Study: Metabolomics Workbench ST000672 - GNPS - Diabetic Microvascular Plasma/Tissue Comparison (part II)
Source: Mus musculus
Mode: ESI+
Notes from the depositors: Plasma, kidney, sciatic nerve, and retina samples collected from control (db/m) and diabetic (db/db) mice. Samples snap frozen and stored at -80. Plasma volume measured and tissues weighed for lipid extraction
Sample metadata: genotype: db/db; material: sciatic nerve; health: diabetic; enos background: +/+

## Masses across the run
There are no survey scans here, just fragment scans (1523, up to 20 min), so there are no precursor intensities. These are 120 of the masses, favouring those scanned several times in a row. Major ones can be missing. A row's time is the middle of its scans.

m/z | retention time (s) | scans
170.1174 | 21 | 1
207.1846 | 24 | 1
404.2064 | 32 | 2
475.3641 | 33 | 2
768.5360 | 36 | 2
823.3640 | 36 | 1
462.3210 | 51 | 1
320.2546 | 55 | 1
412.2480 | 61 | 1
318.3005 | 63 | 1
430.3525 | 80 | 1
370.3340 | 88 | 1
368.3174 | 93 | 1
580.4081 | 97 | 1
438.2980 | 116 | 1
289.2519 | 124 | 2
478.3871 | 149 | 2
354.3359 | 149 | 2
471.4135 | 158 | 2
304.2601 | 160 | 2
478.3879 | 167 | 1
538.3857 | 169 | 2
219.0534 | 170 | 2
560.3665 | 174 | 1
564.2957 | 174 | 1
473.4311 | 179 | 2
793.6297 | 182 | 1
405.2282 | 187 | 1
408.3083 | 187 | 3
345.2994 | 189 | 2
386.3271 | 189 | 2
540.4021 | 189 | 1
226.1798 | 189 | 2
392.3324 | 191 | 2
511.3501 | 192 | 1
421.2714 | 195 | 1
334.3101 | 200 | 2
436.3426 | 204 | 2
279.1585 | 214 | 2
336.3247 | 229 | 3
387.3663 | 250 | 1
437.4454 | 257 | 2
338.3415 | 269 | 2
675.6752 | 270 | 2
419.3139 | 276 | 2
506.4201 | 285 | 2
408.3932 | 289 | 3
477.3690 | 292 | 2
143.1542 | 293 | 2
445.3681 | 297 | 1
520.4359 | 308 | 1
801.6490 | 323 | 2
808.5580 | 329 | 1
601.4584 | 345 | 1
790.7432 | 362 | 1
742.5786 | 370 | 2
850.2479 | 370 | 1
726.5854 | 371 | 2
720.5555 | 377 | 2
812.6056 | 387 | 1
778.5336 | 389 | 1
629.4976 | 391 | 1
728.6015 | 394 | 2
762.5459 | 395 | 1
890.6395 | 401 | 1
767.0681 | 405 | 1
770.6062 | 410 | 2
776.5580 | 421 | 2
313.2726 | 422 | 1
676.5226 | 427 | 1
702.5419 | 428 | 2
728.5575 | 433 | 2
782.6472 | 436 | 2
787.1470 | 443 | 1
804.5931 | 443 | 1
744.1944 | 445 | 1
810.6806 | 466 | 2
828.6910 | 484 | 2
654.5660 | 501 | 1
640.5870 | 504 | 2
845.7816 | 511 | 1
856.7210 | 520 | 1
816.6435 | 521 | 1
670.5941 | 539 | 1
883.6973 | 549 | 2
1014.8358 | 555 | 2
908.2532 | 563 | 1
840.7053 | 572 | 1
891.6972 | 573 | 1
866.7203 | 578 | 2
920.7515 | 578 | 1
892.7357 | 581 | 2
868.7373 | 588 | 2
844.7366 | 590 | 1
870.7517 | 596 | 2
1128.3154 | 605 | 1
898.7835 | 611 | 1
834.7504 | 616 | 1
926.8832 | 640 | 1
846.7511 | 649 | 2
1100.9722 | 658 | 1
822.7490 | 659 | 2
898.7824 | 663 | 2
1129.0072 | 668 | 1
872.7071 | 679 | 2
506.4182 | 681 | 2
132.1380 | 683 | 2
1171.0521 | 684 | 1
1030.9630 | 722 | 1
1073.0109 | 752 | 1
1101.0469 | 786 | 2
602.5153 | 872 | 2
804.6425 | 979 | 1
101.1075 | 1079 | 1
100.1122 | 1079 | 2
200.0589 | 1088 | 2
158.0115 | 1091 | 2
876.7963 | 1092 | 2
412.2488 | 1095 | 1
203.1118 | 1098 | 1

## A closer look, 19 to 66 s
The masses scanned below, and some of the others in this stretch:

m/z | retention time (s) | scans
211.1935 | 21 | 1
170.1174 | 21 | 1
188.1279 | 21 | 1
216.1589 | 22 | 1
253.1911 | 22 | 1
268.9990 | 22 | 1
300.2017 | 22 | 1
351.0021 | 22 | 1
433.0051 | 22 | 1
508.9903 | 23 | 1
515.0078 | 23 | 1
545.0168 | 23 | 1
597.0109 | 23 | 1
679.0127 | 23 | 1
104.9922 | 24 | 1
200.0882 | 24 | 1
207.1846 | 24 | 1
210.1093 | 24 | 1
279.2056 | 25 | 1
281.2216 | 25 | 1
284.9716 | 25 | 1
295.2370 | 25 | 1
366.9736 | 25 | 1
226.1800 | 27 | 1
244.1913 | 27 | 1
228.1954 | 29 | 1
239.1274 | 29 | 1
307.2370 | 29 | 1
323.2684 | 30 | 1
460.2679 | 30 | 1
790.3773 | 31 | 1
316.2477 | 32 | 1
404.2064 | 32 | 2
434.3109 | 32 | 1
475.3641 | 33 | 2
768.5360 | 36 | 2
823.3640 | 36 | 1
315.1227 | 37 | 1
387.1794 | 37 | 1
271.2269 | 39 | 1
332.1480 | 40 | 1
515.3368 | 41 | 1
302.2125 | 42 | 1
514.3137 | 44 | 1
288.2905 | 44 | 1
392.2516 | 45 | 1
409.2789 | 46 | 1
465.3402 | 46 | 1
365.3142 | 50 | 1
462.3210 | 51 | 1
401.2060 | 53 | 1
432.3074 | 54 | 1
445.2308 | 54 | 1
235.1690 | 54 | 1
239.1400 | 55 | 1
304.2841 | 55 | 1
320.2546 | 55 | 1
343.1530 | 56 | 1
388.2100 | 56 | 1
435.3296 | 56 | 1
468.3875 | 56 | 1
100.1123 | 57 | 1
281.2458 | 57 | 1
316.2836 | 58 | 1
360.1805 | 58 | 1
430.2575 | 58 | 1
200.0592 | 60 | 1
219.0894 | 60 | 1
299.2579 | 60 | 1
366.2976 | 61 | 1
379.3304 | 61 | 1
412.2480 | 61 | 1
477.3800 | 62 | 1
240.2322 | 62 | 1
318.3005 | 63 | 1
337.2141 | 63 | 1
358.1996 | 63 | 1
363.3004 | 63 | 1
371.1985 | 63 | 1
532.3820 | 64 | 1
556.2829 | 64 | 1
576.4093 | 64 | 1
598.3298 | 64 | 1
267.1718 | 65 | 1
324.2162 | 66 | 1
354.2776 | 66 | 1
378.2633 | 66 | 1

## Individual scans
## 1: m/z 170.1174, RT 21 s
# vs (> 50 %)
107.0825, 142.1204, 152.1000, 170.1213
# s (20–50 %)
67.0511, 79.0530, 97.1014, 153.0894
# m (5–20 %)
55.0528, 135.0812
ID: Neutral losses: H2O + NH3 to 135.0812. Fragments with one fitting formula: 97.1014 C7H13+.

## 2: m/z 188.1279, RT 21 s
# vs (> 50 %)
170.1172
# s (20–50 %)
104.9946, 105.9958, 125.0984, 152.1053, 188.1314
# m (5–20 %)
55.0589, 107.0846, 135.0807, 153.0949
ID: Composition C9H18NO3+; not identified further. A better scan would help confirm this.

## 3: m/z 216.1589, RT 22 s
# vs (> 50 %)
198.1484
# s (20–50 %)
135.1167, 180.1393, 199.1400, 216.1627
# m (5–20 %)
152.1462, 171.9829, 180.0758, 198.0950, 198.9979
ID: C11H22NO3+; most likely C11H21NO3 as [M+H]+. No structure assigned. Estimated probability 0.77.
Fragment ions: 198.1484 C11H20NO2+ (H2O lost) | 180.1393 C11H18NO+ (2 H2O lost) | 135.1167 C10H15+

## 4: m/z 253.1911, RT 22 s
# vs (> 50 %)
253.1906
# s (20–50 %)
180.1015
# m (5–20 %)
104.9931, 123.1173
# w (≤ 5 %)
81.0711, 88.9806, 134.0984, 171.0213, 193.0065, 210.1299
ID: C14H25N2O2+; most likely C14H24N2O2 as [M+H]+. No structure assigned. A better scan would help confirm this. Estimated probability 0.85.
Ranked candidates for C14H24N2O2 [M+H]+: CC1CC(=O)N(C2CC(C)(C)NC(C)(C)C2)C1=O 0.31 | 1-(2,2,6,6-tetramethylpiperidin-4-yl)piperidine-2,6-dione, CC1(C)CC(N2C(=O)CCCC2=O)CC(C)(C)N1 0.13 | something else 0.56
Fragment ions: 253.1906 C14H25N2O2+ precursor | 180.1015 C10H14NO2+ (C4H11N lost) | 123.1173 C9H15+ (C5H10N2O2 lost)

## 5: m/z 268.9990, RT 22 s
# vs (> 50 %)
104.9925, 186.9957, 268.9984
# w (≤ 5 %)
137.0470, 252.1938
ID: Reads as salt cluster ion (C6H9O6Na4+). Estimated probability 0.97.

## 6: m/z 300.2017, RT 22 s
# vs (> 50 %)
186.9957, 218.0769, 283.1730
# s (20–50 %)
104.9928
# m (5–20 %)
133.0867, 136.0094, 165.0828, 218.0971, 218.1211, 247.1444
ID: Unknown.

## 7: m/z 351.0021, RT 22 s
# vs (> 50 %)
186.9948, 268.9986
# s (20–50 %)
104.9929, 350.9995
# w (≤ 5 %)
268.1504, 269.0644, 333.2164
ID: Reads as salt cluster ion (C8H12O8Na5+). Estimated probability 0.88.

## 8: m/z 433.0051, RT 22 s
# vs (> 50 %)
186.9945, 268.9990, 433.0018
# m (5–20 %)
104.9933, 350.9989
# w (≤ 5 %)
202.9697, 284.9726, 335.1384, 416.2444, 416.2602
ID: Reads as salt cluster ion (C10H15O10Na6+). Estimated probability 0.83.

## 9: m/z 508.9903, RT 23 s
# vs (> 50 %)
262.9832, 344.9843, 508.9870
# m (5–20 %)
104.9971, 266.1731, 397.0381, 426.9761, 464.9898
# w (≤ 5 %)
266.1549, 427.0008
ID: Likely inorganic or metal-containing ion. Estimated probability 0.80.

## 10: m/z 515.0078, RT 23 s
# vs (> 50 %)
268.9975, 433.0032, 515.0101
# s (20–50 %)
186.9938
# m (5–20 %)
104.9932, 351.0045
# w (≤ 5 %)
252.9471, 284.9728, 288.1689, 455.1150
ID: Reads as salt cluster ion (C12H18O12Na7+). Estimated probability 0.92.

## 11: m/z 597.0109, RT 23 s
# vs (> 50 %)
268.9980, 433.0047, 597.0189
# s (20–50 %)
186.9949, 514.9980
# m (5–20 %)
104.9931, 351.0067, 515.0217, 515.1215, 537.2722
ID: Reads as salt cluster ion (C14H21O14Na8+). A better scan would help confirm this. Estimated probability 0.86.

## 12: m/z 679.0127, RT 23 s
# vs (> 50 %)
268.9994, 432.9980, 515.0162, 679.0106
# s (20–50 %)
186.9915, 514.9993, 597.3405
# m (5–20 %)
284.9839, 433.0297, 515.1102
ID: Reads as salt cluster ion (C16H24O16Na9+). A better scan would help confirm this. Estimated probability 0.85.

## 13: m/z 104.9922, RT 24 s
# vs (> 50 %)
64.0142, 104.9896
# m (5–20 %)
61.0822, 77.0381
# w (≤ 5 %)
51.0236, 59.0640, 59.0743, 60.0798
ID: No confident match or formula.

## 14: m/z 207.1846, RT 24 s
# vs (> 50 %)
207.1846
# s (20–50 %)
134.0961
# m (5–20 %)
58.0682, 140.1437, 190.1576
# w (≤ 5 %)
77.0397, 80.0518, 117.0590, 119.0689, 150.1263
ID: C13H23N2+; most likely C13H22N2 as [M+H]+. No structure assigned. Estimated probability 0.86.
Ranked candidates for C13H22N2 [M+H]+: 2,2,6,6-tetramethyl-4-pyrrol-1-ylpiperidine, CC1(C)CC(n2cccc2)CC(C)(C)N1 0.15 | 2,2,6,6-tetramethyl-4-(1H-pyrrol-2-yl)piperidine, CC1(C)CC(c2ccc[nH]2)CC(C)(C)N1 0.07 | something else 0.78
Fragment ions: 207.1846 C13H23N2+ precursor | 190.1576 C13H20N+ (NH3 lost) | 140.1437 C9H18N+ (C4H5N lost) | 134.0961 C9H12N+ (C4H11N lost) | 77.0397 C6H5+ (C7H18N2 lost)

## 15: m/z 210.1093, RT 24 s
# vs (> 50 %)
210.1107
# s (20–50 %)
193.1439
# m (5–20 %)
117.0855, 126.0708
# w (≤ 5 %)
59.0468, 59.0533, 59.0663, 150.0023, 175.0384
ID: Composition C9H17NNaO3+; not identified further. This ion alone may not settle the call.

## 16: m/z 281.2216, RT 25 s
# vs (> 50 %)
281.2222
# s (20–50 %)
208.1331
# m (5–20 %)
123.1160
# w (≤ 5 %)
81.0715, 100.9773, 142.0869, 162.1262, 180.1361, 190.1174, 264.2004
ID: C16H29N2O2+; most likely C16H28N2O2 as [M+H]+. No structure assigned. Estimated probability 0.96.
Ranked candidates for C16H28N2O2 [M+H]+: CC(C)C1CC(=O)N(C2CC(C)(C)NC(C)(C)C2)C1=O 0.23 | CCCC1CC(=O)N(C2CC(C)(C)NC(C)(C)C2)C1=O 0.08 | something else 0.69
Fragment ions: 281.2222 C16H29N2O2+ precursor | 208.1331 C12H18NO2+ (C4H11N lost) | 142.0869 C7H12NO2+ (C9H17N lost) | 123.1160 C9H15+ (C7H14N2O2 lost)

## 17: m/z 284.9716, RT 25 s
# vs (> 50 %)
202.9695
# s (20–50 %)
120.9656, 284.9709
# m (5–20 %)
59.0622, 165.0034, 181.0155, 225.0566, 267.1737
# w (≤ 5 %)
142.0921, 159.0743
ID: Likely inorganic or metal-containing ion. A better scan would help confirm this. Estimated probability 0.78.

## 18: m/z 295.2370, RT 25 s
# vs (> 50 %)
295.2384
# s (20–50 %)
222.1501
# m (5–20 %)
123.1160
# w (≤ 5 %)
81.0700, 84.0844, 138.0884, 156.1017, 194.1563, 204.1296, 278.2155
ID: C17H31N2O2+; most likely C17H30N2O2 as [M+H]+. No structure assigned. Estimated probability 0.98.
Ranked candidates for C17H30N2O2 [M+H]+: CC1(C)CC(N2C(=O)CC(C(C)(C)C)C2=O)CC(C)(C)N1 0.07 | CCC(C)C1CC(=O)N(C2CC(C)(C)NC(C)(C)C2)C1=O 0.05 | CCCCC1CC(=O)N(C2CC(C)(C)NC(C)(C)C2)C1=O 0.04 | CC(C)CC1CC(=O)N(C2CC(C)(C)NC(C)(C)C2)C1=O 0.03 | something else 0.81
Fragment ions: 295.2384 C17H31N2O2+ precursor | 222.1501 C13H20NO2+ (C4H11N lost) | 156.1017 C8H14NO2+ (C9H17N lost) | 123.1160 C9H15+ (C8H16N2O2 lost) | 81.0700 C6H9+

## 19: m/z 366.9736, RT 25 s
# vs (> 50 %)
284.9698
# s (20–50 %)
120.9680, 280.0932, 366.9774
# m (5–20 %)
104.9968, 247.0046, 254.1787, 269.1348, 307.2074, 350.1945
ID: Likely inorganic or metal-containing ion. A better scan would help confirm this. Estimated probability 0.77.

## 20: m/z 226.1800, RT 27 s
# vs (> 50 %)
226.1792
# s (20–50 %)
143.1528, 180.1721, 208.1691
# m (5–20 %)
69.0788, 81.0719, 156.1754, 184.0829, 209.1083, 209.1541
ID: Best ion formula, uncertain: C13H24NO2+.

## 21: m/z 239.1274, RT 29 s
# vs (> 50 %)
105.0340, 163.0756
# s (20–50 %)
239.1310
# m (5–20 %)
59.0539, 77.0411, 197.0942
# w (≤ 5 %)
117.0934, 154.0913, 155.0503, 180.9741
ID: C13H19O4+; most likely C13H18O4 as [M+H]+. No structure assigned. Estimated probability 0.98. Likely class: Benzene and substituted derivatives.
Ranked candidates for C13H18O4 [M+H]+: 1-(2-hydroxypropoxy)propan-2-yl benzoate, CC(O)COCC(C)OC(=O)c1ccccc1 0.18 | 1-(1-hydroxypropan-2-yloxy)propan-2-yl benzoate, CC(CO)OCC(C)OC(=O)c1ccccc1 0.05 | 2-(2-hydroxypropoxy)propyl benzoate, CC(O)COC(C)COC(=O)c1ccccc1 0.03 | 3-(3-hydroxypropoxy)propyl benzoate, O=C(OCCCOCCCO)c1ccccc1 0.03 | something else 0.71
Fragment ions: 163.0756 C10H11O2+ (C3H8O2 lost) | 105.0340 C7H5O+ (C6H14O3 lost)

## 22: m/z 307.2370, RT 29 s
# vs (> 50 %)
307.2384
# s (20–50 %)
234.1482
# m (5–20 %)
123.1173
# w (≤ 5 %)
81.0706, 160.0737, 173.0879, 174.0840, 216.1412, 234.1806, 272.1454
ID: Fragments with one fitting formula: 123.1173 C9H15+. Tentative formulas, best first: C18H31N2O2+, score 0.41.

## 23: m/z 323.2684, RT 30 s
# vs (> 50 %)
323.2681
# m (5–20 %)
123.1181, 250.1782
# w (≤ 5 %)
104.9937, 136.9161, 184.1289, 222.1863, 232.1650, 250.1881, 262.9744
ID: Best ion formula, uncertain: C19H35N2O2+.

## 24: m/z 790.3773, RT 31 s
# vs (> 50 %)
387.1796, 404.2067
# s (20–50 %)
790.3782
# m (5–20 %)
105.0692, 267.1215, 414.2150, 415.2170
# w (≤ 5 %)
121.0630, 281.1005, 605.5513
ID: Best ion formula, uncertain: C44H56NO12+. This ion alone may not settle the call. Estimated probability 0.68.
Fragment ions: 790.3782 C44H56NO12+ precursor | 415.2170 C17H35O11+ | 414.2150 C20H32NO8+ | 404.2067 C22H30NO6+ | 387.1796 C22H27O6+ | 267.1215 C14H19O5+ | 105.0692 C8H9+

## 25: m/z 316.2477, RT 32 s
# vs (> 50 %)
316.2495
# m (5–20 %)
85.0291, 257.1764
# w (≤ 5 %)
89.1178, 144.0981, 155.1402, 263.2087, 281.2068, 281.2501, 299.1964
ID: Best ion formula, uncertain: C17H34NO4+. This spectrum alone may not be enough to confirm it. Estimated probability 0.71.
Fragment ions: 316.2495 C17H34NO4+ precursor | 257.1764 C14H25O4+ (C3H9N lost) | 85.0291 C4H5O2+

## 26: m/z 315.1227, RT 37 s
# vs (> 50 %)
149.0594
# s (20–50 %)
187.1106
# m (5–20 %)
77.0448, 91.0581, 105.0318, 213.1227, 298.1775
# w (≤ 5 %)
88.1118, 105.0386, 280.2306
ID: C18H19O5+; most likely C18H18O5 as [M+H]+. No structure assigned. A better scan would help confirm this. Estimated probability 0.74.
Ranked candidates for C18H18O5 [M+H]+: Diethylene glycol dibenzoate, O=C(OCCOCCOC(=O)c1ccccc1)c1ccccc1 0.34 | something else 0.66
Fragment ions: 187.1106 C13H15O+ (C5H4O4 lost) | 149.0594 C9H9O2+ (C9H10O3 lost)

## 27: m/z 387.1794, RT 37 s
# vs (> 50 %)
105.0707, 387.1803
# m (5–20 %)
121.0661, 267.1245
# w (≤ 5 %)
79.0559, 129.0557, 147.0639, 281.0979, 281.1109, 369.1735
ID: [M+H]+ of C22H26O6; best candidate, uncertain: Cc1ccc(C2OC3COC(c4ccc(C)cc4)OC3C(C(O)CO)O2)cc1. A better scan would help confirm this. Estimated probability 0.56.
Ranked candidates for C22H26O6 [M+H]+: Cc1ccc(C2OC3COC(c4ccc(C)cc4)OC3C(C(O)CO)O2)cc1 0.56 | Cc1ccc(COC2OC3COC(c4ccc(C)cc4)OC3C(O)C2O)cc1 0.04 | something else 0.40
Fragment ions: 387.1803 C22H27O6+ precursor | 267.1245 C14H19O5+ (C8H8O lost) | 147.0639 C6H11O4+ | 105.0707 C8H9+

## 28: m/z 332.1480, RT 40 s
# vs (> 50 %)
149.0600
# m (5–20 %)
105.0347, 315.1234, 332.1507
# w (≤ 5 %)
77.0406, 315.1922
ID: Appears at about the same time as scan 26, and together they fit one molecule, C18H18O5, as [M+H]+ there and [M+NH4]+ here. Likely Diethylene glycol dibenzoate, O=C(OCCOCCOC(=O)c1ccccc1)c1ccccc1 (C18H18O5, [M+NH4]+). Estimated probability 0.87.
Ranked candidates for C18H18O5 [M+NH4]+: Diethylene glycol dibenzoate, O=C(OCCOCCOC(=O)c1ccccc1)c1ccccc1 0.87 | something else 0.13
Fragment ions: 332.1507 C18H22NO5+ precursor | 315.1234 C18H19O5+ (NH3 lost) | 149.0600 C9H9O2+ (C9H13NO3 lost) | 105.0347 C7H5O+ benzoyl

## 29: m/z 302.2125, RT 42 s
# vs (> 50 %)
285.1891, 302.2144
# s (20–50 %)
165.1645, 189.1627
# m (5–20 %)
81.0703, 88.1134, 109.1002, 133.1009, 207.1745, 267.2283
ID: Composition C16H32NO2S+; not identified further. Estimated probability 0.97.
Fragment ions: 302.2144 C16H32NO2S+ precursor | 285.1891 C16H29O2S+ (NH3 lost) | 207.1745 C14H23O+ | 189.1627 C14H21+ | 165.1645 C12H21+ (C4H11NO2S lost) | 133.1009 C10H13+ | 109.1002 C8H13+ (C8H19NO2S lost) | 81.0703 C6H9+

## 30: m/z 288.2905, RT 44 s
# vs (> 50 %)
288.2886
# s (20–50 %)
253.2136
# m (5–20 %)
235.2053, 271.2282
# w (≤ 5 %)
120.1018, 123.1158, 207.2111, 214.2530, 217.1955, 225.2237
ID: Best ion formula, uncertain: C17H38NO2+.

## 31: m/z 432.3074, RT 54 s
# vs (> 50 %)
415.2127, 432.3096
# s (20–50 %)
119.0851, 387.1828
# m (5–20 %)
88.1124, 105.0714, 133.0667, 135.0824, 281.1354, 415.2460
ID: Fragments with one fitting formula: 119.0851 C9H11+, 88.1124 C5H14N+.

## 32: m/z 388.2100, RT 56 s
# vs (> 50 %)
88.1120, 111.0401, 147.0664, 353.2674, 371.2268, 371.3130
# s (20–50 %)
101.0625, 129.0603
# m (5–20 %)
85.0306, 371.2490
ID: Fragments with one fitting formula: 88.1120 C5H14N+.

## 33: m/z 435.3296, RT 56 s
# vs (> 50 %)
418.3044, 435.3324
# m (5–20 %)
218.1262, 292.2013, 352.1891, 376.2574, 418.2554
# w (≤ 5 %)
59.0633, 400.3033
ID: Neutral losses: NH3 to 418.3044, C3H9N to 376.2574. Tentative formulas, best first: C22H44N4NaO3+, score 0.12.

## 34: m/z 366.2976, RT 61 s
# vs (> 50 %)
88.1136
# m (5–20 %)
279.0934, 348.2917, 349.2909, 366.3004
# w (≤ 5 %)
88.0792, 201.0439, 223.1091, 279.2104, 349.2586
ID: Best ion formula, uncertain: C22H40NO3+. This ion alone may not settle the call. Some main peaks are unassigned, so the spectrum may be mixed.

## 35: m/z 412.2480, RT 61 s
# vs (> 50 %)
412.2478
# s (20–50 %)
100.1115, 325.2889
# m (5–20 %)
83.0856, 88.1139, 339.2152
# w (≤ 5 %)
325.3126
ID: Fragments with one fitting formula: 100.1115 C6H14N+, 83.0856 C6H11+.

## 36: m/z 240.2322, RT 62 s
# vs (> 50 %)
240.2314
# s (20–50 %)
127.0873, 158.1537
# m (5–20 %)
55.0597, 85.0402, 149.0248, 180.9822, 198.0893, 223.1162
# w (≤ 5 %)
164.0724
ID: Composition C15H30NO+; not identified further. A better scan would help confirm this.

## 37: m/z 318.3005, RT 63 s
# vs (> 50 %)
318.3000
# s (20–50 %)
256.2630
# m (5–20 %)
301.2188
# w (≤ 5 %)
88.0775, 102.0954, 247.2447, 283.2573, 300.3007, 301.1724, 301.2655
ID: Best ion formula, uncertain: C18H40NO3+. Estimated probability 0.90.
Fragment ions: 318.3000 C18H40NO3+ precursor | 256.2630 C16H34NO+ (C2H6O2 lost)

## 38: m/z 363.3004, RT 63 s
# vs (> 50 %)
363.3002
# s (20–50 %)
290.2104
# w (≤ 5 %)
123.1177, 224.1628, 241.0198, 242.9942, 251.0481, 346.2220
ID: Composition C22H39N2O2+; not identified further. Estimated probability 0.97.
Fragment ions: 363.3002 C22H39N2O2+ precursor | 290.2104 C18H28NO2+ (C4H11N lost) | 123.1177 C9H15+

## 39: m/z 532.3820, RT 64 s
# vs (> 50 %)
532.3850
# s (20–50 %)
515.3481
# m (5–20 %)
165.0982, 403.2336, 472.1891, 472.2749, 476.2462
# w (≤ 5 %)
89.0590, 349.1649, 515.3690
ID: Composition C28H54NO8+; not identified further. A better scan would help confirm this.

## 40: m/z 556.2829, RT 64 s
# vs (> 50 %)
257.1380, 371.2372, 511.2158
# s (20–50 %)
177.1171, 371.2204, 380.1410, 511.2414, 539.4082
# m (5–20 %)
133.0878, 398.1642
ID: Best formula C31H34FN7O2 as [M+H]+; not identified further.
Fragment ions: 511.2414 C30H30FN5O2+• | 380.1410 C24H18N3O2+ (C7H17FN4 lost)

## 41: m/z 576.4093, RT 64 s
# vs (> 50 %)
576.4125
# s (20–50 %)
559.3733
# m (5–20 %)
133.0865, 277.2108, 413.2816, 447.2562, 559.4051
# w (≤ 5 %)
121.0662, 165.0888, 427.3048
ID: Composition C30H58NO9+; not identified further.

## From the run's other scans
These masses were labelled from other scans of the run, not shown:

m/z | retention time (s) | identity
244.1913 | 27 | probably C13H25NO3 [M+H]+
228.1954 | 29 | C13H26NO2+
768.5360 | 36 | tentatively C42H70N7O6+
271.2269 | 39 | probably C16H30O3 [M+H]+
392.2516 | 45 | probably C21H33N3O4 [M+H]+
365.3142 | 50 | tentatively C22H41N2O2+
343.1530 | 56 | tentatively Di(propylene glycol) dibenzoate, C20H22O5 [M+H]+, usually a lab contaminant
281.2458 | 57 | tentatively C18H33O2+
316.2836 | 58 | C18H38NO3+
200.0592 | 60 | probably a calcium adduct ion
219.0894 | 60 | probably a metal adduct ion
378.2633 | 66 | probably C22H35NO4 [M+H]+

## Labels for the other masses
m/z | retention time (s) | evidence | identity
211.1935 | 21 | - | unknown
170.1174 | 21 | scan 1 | unknown
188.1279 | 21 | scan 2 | probably C9H18NO3+
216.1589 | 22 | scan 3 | probably C11H21NO3 [M+H]+
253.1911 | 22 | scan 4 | probably C14H24N2O2 [M+H]+
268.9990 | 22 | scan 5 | probably a salt cluster ion
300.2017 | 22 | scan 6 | unknown
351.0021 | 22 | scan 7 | probably a salt cluster ion
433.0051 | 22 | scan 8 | probably a salt cluster ion
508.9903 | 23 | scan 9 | probably an inorganic or metal-containing ion
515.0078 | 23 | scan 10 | probably a salt cluster ion
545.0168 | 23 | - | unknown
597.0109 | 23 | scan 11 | probably a salt cluster ion
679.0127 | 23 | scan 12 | probably a salt cluster ion
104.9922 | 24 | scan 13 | unknown
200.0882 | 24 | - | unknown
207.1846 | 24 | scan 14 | probably C13H22N2 [M+H]+
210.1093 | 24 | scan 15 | probably C9H17NNaO3+
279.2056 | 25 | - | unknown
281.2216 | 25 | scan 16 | probably C16H28N2O2 [M+H]+
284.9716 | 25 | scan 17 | probably an inorganic or metal-containing ion
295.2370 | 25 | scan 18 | probably C17H30N2O2 [M+H]+
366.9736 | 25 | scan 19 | probably an inorganic or metal-containing ion
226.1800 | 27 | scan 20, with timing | probably [M+H-H2O]+ of the molecule that gives 244.1913 (C13H25NO3)
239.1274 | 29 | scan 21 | probably C13H18O4 [M+H]+
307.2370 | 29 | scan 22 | unknown
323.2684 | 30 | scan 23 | tentatively C19H35N2O2+
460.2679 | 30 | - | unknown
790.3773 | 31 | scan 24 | tentatively C44H56NO12+
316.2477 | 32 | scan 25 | tentatively C17H34NO4+
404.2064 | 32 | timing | probably [M+NH4]+ of the molecule that gives 387.1794 (C22H26O6)
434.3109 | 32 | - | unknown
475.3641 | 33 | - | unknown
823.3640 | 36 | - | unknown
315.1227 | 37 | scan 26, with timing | probably [M+H]+ of the molecule that gives 332.1480 (likely Diethylene glycol dibenzoate), usually a lab contaminant
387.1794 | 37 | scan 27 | tentatively Cc1ccc(C2OC3COC(c4ccc(C)cc4)OC3C(C(O)CO)O2)cc1, C22H26O6 [M+H]+
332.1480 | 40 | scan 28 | likely Diethylene glycol dibenzoate, C18H18O5 [M+NH4]+, usually a lab contaminant
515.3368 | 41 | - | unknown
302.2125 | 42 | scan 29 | C16H32NO2S+
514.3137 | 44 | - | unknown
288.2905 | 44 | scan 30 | tentatively C17H38NO2+
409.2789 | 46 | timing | probably [M+NH4]+ of the molecule that gives 392.2516 (C21H33N3O4)
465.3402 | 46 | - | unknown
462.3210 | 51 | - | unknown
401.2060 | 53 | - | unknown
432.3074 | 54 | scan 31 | unknown
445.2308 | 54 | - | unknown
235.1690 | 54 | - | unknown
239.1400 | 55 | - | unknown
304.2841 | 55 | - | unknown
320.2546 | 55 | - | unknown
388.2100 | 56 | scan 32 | unknown
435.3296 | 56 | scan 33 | unknown
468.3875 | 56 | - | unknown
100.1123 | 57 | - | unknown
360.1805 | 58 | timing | probably [M+NH4]+ of the molecule that gives 343.1530 (tentatively Di(propylene glycol) dibenzoate), usually a lab contaminant
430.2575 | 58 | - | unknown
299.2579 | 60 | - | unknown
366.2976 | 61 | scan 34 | tentatively C22H40NO3+ (the spectrum may be mixed)
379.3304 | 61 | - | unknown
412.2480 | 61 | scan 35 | unknown
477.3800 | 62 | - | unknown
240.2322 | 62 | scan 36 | probably C15H30NO+
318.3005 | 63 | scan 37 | tentatively C18H40NO3+
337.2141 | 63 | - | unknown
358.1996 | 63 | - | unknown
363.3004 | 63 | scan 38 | C22H39N2O2+
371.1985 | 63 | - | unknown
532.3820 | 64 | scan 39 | probably C28H54NO8+
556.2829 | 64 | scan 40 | probably C31H34FN7O2 [M+H]+
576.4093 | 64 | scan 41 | probably C30H58NO9+
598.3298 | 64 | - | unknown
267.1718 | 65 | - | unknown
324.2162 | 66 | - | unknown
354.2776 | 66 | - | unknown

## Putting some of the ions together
- At 27 s, 2 masses probably come from one molecule, C13H25NO3: 244.1913 [M+H]+ and 226.1800 [M+H-H2O]+.
- At 37 s, 2 masses probably come from one molecule, tentatively Cc1ccc(C2OC3COC(c4ccc(C)cc4)OC3C(C(O)CO)O2)cc1 (C22H26O6): 387.1794 [M+H]+ and 404.2064 [M+NH4]+.
- At 40 s, 2 masses probably come from one molecule, likely Diethylene glycol dibenzoate (C18H18O5), usually a lab contaminant: 332.1480 [M+NH4]+ and 315.1227 [M+H]+.
- At 45 s, 2 masses probably come from one molecule, C21H33N3O4: 392.2516 [M+H]+ and 409.2789 [M+NH4]+.
- At 56 s, 2 masses probably come from one molecule, tentatively Di(propylene glycol) dibenzoate (C20H22O5), usually a lab contaminant: 343.1530 [M+H]+ and 360.1805 [M+NH4]+.